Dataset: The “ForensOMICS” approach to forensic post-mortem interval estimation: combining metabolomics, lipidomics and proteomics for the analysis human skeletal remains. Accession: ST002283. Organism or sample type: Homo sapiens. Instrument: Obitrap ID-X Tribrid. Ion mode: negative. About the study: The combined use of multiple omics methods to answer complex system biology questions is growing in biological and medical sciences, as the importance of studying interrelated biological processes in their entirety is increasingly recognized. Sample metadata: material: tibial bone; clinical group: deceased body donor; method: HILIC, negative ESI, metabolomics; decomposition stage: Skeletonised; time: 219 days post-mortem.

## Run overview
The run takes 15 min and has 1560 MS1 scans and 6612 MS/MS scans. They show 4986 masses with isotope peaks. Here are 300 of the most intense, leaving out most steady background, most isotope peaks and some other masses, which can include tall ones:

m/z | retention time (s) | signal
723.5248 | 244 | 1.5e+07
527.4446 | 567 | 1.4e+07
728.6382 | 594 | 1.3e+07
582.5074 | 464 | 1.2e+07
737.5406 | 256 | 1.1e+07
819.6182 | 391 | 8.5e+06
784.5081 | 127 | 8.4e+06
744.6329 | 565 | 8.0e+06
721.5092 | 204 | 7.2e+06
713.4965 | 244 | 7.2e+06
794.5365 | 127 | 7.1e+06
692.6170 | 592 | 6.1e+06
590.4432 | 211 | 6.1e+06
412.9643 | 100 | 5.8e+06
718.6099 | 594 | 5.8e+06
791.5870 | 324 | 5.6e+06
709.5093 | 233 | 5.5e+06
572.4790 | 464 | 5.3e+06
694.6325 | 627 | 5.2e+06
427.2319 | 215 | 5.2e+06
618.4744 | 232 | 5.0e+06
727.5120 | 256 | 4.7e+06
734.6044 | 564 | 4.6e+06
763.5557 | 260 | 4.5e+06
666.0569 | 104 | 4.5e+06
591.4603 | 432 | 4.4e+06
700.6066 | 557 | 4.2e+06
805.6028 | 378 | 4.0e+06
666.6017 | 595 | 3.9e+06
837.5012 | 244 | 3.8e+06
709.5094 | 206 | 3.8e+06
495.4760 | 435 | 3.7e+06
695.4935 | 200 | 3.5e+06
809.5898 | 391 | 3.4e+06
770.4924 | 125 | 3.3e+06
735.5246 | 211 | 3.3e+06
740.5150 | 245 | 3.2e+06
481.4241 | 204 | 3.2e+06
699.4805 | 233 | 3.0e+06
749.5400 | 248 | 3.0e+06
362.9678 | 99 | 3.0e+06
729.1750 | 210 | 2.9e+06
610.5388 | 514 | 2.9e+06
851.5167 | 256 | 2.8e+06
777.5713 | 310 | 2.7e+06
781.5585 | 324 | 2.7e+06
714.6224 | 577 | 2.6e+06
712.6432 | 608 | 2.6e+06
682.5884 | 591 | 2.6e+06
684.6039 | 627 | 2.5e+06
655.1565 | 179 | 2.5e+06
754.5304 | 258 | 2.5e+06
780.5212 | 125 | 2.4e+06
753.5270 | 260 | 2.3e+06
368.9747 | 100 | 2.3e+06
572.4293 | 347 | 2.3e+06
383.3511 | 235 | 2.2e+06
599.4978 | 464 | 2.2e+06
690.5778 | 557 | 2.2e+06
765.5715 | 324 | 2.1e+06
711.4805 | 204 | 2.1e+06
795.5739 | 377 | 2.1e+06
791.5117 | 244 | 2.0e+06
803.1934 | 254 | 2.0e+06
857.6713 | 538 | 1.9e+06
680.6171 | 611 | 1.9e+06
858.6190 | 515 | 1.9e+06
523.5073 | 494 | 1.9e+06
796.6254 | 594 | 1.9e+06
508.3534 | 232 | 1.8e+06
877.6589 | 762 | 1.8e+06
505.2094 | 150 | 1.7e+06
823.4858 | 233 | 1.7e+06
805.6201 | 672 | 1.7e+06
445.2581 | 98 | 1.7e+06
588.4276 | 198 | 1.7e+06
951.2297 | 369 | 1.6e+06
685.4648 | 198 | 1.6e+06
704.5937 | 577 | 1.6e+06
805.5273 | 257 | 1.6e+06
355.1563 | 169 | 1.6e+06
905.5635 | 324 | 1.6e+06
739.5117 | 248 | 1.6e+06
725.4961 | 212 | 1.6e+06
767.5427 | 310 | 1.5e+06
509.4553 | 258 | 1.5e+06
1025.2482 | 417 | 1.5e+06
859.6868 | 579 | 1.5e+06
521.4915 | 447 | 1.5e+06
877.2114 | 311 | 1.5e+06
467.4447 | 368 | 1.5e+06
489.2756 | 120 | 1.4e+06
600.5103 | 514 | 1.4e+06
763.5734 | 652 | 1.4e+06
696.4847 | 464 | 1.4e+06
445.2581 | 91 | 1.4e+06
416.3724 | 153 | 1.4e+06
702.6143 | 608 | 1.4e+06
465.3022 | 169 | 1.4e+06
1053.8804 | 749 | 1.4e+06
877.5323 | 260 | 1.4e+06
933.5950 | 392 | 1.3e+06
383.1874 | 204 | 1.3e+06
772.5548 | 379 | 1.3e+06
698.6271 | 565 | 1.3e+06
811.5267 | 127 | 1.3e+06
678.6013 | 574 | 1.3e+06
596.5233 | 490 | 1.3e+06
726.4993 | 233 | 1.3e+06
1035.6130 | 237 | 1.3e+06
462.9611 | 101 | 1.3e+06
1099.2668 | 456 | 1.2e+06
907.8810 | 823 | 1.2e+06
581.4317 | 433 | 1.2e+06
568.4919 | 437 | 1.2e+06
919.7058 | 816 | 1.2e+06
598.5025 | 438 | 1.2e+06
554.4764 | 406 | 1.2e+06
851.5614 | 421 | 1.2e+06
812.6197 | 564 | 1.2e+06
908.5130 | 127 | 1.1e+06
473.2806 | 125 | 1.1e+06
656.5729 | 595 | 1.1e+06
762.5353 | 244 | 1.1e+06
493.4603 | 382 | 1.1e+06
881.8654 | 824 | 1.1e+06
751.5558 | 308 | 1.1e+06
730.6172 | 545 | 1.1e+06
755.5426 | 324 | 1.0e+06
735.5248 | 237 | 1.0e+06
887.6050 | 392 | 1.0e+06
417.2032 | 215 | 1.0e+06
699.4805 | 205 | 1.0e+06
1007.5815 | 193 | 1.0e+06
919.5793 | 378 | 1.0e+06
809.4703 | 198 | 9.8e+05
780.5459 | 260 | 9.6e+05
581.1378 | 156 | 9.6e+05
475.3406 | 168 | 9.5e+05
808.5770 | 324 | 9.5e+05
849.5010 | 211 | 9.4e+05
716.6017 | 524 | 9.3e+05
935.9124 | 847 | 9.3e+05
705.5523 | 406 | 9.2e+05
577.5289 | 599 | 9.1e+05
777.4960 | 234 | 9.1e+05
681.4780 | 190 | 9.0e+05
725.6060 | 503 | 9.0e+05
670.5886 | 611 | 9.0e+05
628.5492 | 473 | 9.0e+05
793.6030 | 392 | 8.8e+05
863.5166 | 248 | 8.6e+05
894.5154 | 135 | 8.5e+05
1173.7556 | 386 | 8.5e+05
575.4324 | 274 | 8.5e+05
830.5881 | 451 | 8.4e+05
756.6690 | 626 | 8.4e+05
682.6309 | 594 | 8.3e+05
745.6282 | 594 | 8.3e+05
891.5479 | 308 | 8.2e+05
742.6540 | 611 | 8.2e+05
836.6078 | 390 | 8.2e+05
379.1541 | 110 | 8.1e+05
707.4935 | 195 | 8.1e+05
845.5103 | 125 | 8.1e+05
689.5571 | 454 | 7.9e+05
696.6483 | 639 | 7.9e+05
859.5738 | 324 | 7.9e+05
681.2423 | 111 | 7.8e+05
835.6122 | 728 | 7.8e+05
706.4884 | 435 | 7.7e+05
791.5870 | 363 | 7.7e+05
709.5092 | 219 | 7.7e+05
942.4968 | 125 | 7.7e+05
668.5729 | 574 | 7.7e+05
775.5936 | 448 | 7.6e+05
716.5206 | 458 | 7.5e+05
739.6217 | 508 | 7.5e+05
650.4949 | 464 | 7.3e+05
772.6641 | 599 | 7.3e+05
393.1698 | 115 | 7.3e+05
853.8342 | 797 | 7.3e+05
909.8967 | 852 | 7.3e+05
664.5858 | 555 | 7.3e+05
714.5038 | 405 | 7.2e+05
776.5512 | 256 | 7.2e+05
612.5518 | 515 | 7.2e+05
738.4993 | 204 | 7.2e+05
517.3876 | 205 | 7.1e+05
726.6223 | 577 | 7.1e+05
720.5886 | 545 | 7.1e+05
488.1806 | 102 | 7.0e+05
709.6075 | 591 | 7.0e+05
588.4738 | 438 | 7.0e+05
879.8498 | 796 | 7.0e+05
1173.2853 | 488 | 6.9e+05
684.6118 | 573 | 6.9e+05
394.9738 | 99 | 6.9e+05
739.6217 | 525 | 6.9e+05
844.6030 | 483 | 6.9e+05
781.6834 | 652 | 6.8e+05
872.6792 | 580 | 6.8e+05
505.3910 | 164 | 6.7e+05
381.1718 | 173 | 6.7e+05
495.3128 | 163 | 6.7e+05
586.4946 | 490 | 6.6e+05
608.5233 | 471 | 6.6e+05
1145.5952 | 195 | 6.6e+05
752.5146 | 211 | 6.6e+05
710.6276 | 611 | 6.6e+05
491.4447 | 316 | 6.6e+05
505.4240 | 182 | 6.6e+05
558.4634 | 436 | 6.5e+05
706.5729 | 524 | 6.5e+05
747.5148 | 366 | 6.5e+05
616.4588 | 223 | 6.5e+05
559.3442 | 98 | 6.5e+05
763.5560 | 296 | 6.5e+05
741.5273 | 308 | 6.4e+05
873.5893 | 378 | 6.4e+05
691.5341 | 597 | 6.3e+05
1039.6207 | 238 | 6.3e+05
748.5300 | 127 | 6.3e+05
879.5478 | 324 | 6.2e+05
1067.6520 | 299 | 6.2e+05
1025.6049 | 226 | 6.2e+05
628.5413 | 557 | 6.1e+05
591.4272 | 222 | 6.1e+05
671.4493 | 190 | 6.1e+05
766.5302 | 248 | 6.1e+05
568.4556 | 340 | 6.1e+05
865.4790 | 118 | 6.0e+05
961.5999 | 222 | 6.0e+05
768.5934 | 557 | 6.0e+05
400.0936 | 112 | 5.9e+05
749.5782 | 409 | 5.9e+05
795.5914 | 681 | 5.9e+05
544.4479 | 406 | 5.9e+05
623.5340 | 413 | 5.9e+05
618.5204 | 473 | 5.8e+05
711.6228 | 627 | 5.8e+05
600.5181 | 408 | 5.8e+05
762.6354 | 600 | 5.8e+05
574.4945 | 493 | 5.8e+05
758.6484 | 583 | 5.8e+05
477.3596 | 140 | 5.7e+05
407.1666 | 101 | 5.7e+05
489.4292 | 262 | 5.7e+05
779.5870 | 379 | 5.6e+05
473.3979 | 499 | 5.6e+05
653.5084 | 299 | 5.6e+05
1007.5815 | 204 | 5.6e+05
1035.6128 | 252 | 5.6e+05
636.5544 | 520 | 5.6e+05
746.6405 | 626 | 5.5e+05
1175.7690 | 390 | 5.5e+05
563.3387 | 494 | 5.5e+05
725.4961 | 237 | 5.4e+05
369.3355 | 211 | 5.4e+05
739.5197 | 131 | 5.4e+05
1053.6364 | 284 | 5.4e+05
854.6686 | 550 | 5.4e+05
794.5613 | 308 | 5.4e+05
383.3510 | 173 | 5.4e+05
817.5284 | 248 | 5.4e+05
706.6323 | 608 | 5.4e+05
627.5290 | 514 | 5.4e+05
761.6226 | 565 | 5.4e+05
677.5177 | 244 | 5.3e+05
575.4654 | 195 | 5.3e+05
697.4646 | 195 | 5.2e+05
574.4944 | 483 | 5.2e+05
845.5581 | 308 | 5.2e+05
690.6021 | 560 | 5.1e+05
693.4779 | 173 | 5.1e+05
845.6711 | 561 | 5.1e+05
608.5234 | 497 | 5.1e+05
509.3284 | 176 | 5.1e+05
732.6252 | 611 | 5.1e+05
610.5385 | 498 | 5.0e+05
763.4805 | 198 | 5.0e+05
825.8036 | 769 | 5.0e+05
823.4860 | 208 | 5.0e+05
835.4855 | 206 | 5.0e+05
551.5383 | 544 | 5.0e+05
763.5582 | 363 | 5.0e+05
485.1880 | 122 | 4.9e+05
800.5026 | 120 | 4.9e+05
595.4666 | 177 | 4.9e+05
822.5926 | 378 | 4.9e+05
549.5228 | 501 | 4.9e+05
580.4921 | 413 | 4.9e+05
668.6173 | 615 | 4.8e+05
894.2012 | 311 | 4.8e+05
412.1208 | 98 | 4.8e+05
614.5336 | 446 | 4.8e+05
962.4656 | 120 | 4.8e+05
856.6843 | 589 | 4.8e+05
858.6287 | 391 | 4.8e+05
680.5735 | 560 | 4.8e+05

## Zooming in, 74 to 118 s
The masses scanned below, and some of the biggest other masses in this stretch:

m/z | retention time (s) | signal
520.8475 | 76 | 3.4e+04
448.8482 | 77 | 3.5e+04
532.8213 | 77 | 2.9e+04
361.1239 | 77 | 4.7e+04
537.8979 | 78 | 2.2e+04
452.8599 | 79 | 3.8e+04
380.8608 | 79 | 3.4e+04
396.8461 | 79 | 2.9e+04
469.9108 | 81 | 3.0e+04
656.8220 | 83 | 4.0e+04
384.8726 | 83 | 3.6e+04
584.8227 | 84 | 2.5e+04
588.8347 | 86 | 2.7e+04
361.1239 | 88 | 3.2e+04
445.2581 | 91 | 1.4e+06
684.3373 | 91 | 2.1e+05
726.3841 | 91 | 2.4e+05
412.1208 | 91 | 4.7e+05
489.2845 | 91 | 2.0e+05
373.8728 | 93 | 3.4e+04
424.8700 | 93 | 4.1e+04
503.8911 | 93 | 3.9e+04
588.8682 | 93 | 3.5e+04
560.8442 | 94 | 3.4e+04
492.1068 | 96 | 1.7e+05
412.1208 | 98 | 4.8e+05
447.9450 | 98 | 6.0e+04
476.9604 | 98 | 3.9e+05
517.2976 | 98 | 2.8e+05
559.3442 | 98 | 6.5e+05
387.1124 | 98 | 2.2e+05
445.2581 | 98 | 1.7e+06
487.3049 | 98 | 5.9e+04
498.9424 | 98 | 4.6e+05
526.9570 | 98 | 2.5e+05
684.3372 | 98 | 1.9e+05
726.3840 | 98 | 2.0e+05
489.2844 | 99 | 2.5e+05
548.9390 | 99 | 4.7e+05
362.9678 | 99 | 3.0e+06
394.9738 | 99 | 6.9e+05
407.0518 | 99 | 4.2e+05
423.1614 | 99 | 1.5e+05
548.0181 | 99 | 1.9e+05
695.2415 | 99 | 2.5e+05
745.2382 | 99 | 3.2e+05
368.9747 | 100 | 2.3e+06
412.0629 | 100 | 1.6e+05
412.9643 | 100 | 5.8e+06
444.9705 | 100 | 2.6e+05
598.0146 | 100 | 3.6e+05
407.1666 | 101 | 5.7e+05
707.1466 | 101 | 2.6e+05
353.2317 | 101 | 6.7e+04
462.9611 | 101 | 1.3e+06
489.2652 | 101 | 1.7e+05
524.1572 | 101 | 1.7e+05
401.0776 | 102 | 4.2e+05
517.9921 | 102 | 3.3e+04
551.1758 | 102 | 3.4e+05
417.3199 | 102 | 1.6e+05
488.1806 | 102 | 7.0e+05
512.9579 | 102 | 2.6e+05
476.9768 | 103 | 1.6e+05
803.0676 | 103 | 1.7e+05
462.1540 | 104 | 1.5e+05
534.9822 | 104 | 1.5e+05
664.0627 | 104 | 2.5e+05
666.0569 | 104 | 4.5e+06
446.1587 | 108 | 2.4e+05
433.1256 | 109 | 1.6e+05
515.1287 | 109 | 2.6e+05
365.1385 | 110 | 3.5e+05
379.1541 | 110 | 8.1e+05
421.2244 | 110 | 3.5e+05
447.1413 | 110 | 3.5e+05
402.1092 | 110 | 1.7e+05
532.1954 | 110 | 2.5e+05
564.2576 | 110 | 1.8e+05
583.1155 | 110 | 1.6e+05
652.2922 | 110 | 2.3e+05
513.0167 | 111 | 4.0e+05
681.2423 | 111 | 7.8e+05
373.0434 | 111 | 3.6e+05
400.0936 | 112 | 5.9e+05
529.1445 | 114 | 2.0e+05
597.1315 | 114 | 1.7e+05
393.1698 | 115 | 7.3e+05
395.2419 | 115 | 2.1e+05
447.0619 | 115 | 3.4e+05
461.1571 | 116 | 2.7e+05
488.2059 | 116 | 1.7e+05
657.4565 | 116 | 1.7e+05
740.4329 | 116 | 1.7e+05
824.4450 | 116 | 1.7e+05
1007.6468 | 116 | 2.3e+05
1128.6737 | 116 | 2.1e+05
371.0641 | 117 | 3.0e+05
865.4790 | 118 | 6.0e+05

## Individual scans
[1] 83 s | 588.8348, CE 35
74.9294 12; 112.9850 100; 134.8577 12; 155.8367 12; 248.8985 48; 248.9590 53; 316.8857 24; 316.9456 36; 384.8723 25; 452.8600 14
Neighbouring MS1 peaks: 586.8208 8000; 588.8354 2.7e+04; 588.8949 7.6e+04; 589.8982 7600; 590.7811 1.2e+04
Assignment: Likely inorganic or metal-containing ion. The spectrum may be mixed.

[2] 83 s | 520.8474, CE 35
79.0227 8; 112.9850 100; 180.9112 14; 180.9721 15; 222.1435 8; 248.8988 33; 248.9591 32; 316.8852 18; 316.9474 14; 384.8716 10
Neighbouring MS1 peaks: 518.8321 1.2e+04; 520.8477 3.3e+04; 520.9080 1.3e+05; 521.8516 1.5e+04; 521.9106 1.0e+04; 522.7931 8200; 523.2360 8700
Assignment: Likely inorganic or metal-containing ion. The spectrum may be mixed.

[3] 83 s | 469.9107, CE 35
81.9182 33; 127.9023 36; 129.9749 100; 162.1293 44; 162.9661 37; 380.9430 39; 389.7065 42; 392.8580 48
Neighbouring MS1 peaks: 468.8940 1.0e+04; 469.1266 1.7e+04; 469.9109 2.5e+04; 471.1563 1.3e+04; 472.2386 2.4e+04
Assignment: Likely inorganic or metal-containing ion.

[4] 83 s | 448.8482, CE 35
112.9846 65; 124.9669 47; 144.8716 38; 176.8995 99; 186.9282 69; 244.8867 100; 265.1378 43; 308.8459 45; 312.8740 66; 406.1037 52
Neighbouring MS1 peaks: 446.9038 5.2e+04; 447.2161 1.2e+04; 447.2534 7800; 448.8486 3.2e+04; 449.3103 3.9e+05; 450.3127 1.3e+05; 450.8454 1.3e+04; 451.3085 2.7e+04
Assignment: Likely inorganic or metal-containing ion. The spectrum may be mixed.

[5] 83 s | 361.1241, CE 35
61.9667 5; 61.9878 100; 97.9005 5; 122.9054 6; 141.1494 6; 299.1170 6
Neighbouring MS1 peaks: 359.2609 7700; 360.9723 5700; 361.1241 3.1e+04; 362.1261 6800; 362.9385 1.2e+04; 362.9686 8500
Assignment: Ranked ion formulas (unconfirmed): C18H21N2O4S- 0.10. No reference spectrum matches.

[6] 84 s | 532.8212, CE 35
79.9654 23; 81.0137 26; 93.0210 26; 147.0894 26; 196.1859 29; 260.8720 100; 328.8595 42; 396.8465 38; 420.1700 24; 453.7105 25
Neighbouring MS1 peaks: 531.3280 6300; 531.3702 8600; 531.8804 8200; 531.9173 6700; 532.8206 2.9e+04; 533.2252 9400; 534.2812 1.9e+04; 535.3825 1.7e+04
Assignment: Likely inorganic or metal-containing ion. A better scan would help confirm this.

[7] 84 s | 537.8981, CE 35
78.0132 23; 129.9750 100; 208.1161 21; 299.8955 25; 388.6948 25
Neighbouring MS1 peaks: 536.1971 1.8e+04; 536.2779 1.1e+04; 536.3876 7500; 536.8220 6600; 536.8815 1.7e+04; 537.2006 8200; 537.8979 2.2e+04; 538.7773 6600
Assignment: Likely inorganic or metal-containing ion.

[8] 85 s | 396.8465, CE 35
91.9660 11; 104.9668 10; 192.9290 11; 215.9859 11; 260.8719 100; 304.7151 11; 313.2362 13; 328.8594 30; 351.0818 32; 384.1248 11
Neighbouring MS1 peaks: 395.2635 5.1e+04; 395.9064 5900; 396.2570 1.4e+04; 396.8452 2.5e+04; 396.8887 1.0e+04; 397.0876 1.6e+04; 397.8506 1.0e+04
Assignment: Likely inorganic or metal-containing ion. The spectrum may be mixed.

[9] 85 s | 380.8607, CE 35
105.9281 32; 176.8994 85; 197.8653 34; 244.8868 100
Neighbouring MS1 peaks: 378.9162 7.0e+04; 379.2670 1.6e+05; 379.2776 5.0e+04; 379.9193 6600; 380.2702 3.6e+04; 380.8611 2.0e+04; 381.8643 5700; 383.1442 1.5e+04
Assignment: Likely inorganic or metal-containing ion. The spectrum may be mixed.

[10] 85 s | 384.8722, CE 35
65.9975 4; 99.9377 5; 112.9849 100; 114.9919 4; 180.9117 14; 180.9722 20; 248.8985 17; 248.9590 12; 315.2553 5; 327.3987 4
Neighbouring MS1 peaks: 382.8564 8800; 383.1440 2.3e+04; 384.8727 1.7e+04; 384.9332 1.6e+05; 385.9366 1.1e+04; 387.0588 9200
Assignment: Likely inorganic or metal-containing ion. The spectrum may be mixed.

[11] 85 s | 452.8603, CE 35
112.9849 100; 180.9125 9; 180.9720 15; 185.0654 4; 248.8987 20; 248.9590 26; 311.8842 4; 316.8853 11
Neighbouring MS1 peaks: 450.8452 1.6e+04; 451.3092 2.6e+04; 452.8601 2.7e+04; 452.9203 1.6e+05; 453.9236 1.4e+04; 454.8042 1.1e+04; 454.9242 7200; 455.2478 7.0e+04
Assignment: Likely inorganic or metal-containing ion. The spectrum may be mixed.

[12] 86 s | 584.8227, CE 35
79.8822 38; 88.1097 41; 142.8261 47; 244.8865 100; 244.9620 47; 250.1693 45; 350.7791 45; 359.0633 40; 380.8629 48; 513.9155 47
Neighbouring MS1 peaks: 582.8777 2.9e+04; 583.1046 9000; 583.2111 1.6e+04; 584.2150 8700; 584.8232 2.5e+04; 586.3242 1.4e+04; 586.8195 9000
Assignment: Likely inorganic or metal-containing ion.

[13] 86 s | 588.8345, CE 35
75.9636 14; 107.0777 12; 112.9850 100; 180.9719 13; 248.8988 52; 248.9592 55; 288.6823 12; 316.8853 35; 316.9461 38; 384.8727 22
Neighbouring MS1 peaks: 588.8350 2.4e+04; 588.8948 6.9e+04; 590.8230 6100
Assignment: Likely inorganic or metal-containing ion. The spectrum may be mixed.

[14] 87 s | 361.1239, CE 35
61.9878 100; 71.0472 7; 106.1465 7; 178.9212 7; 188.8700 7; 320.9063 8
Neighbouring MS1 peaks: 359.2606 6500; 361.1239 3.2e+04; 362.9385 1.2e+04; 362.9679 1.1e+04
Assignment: Ranked ion formulas (unconfirmed): C14H21N2O9- 0.08. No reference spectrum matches.

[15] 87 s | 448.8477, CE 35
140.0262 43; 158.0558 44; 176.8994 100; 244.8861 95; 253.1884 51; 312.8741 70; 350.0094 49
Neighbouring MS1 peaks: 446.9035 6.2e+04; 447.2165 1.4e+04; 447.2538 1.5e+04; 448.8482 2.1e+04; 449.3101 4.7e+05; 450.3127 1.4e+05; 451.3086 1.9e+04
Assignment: Likely inorganic or metal-containing ion. A better scan would help confirm this. The spectrum may be mixed.

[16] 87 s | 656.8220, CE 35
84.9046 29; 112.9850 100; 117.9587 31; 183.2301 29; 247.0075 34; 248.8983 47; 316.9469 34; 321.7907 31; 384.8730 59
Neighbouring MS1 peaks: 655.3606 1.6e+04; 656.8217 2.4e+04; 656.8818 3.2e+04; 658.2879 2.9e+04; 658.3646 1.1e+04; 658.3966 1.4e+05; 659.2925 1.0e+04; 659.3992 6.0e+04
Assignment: Likely inorganic or metal-containing ion. The spectrum may be mixed.

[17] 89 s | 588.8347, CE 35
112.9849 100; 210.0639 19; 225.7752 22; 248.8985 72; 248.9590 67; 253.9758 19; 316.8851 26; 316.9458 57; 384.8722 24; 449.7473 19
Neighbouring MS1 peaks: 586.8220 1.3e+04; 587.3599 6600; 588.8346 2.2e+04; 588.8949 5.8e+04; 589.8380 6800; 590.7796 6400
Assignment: Likely inorganic or metal-containing ion. The spectrum may be mixed.

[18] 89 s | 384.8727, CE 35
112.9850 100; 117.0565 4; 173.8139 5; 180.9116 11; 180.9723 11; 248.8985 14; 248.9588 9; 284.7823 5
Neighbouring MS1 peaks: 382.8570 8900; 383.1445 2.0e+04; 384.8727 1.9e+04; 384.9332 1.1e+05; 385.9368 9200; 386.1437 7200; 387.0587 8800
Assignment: Likely inorganic or metal-containing ion. The spectrum may be mixed.

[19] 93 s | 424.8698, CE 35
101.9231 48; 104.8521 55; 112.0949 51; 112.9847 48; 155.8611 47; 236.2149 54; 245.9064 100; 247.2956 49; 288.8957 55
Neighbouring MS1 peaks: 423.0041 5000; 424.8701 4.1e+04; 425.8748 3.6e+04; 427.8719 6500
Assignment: Likely inorganic or metal-containing ion.

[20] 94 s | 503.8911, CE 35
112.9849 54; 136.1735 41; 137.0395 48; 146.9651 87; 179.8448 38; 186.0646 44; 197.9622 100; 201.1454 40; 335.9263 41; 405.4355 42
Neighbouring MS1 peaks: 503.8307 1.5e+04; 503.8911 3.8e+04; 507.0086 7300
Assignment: Likely inorganic or metal-containing ion.

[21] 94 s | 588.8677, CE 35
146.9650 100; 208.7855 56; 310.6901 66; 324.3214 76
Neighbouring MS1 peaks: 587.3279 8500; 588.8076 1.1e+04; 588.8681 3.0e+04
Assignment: Likely inorganic or metal-containing ion.

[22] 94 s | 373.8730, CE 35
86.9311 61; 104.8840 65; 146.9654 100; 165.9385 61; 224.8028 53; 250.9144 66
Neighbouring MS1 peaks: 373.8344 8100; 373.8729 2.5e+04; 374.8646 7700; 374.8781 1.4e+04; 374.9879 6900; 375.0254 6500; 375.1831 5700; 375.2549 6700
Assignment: Likely inorganic or metal-containing ion.

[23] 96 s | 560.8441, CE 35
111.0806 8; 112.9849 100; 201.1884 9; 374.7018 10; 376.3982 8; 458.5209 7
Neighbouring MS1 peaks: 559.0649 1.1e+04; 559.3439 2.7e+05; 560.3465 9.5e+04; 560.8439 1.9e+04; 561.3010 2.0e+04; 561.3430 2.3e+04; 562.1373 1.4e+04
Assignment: Likely inorganic or metal-containing ion. The spectrum may be mixed.

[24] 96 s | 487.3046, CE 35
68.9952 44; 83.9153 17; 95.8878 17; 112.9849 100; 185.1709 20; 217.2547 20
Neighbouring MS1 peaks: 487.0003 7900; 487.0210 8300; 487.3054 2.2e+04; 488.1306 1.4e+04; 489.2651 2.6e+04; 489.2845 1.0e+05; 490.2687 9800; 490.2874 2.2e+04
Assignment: Tentative composition C27H44NaO6-. This ion alone may not settle the call.
Fragment ions: 112.9849: C2H2NaO4- | 68.9952: CH2NaO2-

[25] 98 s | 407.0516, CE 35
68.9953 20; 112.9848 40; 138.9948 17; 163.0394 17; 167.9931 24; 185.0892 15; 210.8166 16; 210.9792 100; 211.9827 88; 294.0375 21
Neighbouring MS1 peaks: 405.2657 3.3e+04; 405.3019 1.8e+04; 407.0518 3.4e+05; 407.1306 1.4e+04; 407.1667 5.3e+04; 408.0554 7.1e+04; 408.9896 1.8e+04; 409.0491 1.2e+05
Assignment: Likely Chloroatranorin, COC(=O)c1c(C)cc(OC(=O)c2c(C)c(Cl)c(O)c(C=O)c2O)c(C)c1O (C19H17ClO8, [M-H]-). Much of the strong signal is not assigned to this ion.

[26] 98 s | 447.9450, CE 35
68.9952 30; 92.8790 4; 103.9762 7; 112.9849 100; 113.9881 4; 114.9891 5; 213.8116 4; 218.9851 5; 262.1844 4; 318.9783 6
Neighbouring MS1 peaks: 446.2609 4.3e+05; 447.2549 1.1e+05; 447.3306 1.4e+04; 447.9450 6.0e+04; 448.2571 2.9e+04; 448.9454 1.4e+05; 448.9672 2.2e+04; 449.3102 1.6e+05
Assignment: Likely inorganic or metal-containing ion.

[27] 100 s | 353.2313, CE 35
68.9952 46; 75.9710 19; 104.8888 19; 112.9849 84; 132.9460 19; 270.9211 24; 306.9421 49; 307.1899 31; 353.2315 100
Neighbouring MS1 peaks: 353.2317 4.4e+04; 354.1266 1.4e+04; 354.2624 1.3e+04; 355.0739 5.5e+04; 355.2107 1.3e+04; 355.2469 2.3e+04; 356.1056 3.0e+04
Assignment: Composition C20H33O5-; not identified further. A better scan would help confirm this. Much of the strong signal is not assigned to this ion.

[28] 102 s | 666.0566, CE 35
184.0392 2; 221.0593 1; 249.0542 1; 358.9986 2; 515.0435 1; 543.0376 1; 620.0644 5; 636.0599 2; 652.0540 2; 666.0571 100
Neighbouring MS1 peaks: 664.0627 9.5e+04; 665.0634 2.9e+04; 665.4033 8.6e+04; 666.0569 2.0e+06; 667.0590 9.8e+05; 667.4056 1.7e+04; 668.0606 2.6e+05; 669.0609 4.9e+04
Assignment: Formula: undetermined. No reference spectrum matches.

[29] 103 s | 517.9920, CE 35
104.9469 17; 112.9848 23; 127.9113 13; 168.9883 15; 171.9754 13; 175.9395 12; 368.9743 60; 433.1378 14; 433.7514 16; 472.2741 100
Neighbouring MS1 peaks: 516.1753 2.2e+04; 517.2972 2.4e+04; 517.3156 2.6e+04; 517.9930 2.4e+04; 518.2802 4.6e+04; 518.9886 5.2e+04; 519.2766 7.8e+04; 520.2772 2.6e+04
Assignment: Likely inorganic or metal-containing ion. The spectrum may be mixed.

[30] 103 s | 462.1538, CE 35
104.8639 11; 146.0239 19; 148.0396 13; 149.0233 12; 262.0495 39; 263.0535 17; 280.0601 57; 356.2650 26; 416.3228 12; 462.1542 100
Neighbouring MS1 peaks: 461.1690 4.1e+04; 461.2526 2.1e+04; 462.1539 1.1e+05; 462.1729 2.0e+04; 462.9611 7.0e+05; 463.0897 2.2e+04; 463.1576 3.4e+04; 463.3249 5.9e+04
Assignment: Tentative composition C26H24NO7-.
Fragment ions: 462.1542: C26H24NO7- precursor | 280.0601: C16H10NO4- (loss of C10H14O3) | 149.0233: C8H5O3- | 148.0396: C8H6NO2-

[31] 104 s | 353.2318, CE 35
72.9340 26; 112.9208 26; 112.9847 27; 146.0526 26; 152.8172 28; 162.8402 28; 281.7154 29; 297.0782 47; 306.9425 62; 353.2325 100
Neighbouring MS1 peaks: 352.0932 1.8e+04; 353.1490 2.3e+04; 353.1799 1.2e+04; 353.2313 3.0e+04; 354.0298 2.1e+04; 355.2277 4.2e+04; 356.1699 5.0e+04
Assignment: Composition C20H33O5-; not identified further. A better scan would help confirm this. Much of the strong signal is not assigned to this ion. The spectrum may be mixed.

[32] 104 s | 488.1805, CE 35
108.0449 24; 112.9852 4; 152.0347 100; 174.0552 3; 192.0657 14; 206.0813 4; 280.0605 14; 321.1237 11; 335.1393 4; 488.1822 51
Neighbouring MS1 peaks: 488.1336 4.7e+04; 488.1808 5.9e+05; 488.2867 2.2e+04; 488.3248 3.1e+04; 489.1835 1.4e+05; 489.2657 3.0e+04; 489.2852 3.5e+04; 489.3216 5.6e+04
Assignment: Ion C27H26N3O6-, likely [M-H]- of C27H27N3O6; structure open.
Fragment ions: 488.1822: C27H26N3O6- precursor | 335.1393: C20H19N2O3- (loss of C7H7NO3) | 321.1237: C19H17N2O3- (loss of C8H9NO3) | 280.0605: C16H10NO4- | 192.0657: C10H10NO3- | 152.0347: C7H6NO3- | 108.0449: C6H6NO-

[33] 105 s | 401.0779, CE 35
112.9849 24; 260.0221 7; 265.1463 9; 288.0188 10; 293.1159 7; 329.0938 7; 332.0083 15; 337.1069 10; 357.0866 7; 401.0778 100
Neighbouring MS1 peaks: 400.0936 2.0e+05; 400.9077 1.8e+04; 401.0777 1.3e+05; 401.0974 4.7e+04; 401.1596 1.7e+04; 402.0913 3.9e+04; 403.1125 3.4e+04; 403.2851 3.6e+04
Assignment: Ion C21H18ClO6-, likely [M-H]- of C21H19ClO6; structure open. A better scan would help confirm this.
Fragment ions: 401.0778: C21H18ClO6- precursor | 357.0866: C20H18ClO4- (loss of CO2) | 337.1069: C20H17O5- (loss of CHClO) | 329.0938: C19H18ClO3- (loss of C2O3) | 293.1159: C19H17O3- (loss of C2HClO3)

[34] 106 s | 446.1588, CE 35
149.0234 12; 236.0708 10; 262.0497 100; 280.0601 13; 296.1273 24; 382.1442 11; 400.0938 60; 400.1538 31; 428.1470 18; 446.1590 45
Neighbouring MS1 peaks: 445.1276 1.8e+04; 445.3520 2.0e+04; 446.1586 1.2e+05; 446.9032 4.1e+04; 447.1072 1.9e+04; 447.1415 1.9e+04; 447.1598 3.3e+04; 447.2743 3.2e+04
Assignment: Tentative composition C26H24NO6-.
Fragment ions: 446.1590: C26H24NO6- precursor | 428.1470: C26H22NO5- (loss of H2O) | 400.1538: C25H22NO4- (loss of CH2O2) | 382.1442: C25H20NO3- (loss of CH2O2 + H2O) | 296.1273: C18H18NO3- (loss of C8H6O3) | 280.0601: C16H10NO4- (loss of C10H14O2) | 236.0708: C15H10NO2- | 149.0234: C8H5O3-

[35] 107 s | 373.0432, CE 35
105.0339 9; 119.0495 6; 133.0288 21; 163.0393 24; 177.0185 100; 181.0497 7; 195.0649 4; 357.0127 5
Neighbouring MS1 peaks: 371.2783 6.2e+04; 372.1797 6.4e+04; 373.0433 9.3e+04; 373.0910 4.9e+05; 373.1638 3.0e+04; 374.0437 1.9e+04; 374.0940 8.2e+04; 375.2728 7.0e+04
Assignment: Ranked ion formulas (unconfirmed): C11H17O12S- 0.09. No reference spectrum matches. The spectrum may be mixed.

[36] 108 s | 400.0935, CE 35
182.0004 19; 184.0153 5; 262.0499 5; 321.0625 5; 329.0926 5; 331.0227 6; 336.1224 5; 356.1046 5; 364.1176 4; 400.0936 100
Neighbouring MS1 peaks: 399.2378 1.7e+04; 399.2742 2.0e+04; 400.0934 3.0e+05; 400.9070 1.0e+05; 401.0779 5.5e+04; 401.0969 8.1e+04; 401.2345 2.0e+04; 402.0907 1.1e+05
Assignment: Ion C21H19ClNO5-, likely [M-H]- of C21H20ClNO5; structure open. A better scan would help confirm this.
Fragment ions: 400.0936: C21H19ClNO5- precursor | 364.1176: C21H18NO5- (loss of HCl) | 356.1046: C20H19ClNO3- (loss of CO2) | 336.1224: C20H18NO4- (loss of CHClO) | 329.0926: C19H18ClO3- (loss of C2HNO2) | 184.0153: C8H7ClNO2- | 182.0004: C8H5ClNO2-

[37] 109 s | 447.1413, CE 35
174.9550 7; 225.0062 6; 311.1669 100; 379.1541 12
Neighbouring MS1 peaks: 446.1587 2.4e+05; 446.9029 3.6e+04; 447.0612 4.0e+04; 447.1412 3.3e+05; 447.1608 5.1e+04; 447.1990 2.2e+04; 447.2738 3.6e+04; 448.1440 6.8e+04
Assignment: Formula: undetermined. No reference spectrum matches.

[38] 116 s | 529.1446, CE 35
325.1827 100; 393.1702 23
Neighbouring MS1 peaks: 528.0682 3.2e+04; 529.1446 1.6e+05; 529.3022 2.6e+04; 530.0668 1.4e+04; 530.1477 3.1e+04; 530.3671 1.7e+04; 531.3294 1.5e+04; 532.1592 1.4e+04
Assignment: Ranked ion formulas (unconfirmed): C18H30N2O14P- 0.12. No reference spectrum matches.

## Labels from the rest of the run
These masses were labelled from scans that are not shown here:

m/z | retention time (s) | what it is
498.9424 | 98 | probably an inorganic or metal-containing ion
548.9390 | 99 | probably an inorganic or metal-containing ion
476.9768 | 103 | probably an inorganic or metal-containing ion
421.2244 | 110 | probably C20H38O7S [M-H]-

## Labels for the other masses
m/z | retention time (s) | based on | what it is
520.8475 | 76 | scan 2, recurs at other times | probably an inorganic or metal-containing ion (perhaps background, or a peak's tail)
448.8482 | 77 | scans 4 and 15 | probably an inorganic or metal-containing ion
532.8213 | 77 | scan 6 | probably an inorganic or metal-containing ion
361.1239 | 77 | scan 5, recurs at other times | unlabelled (perhaps background, or a peak's tail)
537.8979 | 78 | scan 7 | probably an inorganic or metal-containing ion
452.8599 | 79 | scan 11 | probably an inorganic or metal-containing ion
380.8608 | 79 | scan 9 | probably an inorganic or metal-containing ion
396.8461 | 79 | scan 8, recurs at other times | probably an inorganic or metal-containing ion (perhaps background, or a peak's tail)
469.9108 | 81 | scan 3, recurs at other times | probably an inorganic or metal-containing ion (perhaps background, or a peak's tail)
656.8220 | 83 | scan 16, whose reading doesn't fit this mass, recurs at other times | unlabelled (perhaps background, or a peak's tail)
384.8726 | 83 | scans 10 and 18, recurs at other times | probably an inorganic or metal-containing ion (perhaps background, or a peak's tail)
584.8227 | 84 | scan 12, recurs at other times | probably an inorganic or metal-containing ion (perhaps background, or a peak's tail)
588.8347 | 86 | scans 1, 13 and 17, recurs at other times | probably an inorganic or metal-containing ion (perhaps background, or a peak's tail)
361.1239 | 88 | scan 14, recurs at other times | unlabelled (perhaps background, or a peak's tail)
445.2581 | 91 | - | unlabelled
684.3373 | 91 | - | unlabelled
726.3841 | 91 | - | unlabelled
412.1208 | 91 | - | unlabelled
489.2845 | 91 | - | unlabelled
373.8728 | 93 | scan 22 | probably an inorganic or metal-containing ion
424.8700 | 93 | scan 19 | probably an inorganic or metal-containing ion
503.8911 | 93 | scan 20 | probably an inorganic or metal-containing ion
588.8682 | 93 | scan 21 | probably an inorganic or metal-containing ion
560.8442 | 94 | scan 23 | probably an inorganic or metal-containing ion
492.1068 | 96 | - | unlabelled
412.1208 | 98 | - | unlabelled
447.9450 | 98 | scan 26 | probably an inorganic or metal-containing ion
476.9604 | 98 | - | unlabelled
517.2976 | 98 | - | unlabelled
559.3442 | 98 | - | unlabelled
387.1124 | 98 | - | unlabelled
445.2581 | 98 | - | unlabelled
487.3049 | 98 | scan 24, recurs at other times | tentatively C27H44NaO6- (perhaps background, or a peak's tail)
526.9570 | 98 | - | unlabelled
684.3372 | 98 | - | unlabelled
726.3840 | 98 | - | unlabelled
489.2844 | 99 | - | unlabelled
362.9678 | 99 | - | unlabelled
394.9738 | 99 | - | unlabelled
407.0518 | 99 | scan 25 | likely Chloroatranorin, C19H17ClO8 [M-H]- (the spectrum may be mixed)
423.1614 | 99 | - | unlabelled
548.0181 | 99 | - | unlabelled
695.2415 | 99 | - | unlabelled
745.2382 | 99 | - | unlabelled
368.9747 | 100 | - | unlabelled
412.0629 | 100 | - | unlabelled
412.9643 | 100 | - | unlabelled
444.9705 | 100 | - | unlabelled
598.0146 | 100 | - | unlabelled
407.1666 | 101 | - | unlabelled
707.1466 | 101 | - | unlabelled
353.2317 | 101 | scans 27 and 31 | probably C20H33O5- (the spectrum may be mixed)
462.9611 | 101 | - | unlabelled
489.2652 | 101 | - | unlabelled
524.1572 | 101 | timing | probably [M+Cl]- of the molecule that gives 488.1806 (C27H27N3O6)
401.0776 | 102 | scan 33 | probably C21H19ClO6 [M-H]-
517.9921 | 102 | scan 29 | probably an inorganic or metal-containing ion
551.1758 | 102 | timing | probably [M+NO3]- of the molecule that gives 488.1806 (C27H27N3O6)
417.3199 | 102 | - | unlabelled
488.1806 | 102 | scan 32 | probably C27H27N3O6 [M-H]-
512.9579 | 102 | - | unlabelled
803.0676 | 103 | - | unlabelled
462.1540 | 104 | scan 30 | tentatively C26H24NO7-
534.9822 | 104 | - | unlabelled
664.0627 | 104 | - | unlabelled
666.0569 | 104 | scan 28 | unlabelled
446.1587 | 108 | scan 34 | tentatively C26H24NO6-
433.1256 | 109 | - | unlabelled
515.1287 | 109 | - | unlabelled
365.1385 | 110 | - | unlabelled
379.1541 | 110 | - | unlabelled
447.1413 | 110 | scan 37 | unlabelled
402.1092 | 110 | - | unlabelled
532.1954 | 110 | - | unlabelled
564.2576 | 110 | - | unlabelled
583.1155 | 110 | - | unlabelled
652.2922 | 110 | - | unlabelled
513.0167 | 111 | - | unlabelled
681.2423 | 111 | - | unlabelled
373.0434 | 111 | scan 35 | unlabelled
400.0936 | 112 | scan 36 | probably C21H20ClNO5 [M-H]-
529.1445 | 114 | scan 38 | unlabelled
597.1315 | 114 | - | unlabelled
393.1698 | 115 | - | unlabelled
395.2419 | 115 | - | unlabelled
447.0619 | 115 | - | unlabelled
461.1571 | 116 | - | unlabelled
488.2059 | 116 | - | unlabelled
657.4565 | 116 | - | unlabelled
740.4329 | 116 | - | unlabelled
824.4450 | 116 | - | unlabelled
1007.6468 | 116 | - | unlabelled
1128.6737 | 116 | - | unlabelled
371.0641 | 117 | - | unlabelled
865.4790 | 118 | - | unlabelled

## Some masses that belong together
- At 102 s, 3 masses probably come from one molecule, C27H27N3O6: 488.1806 [M-H]-, 524.1572 [M+Cl]- and 551.1758 [M+NO3]-.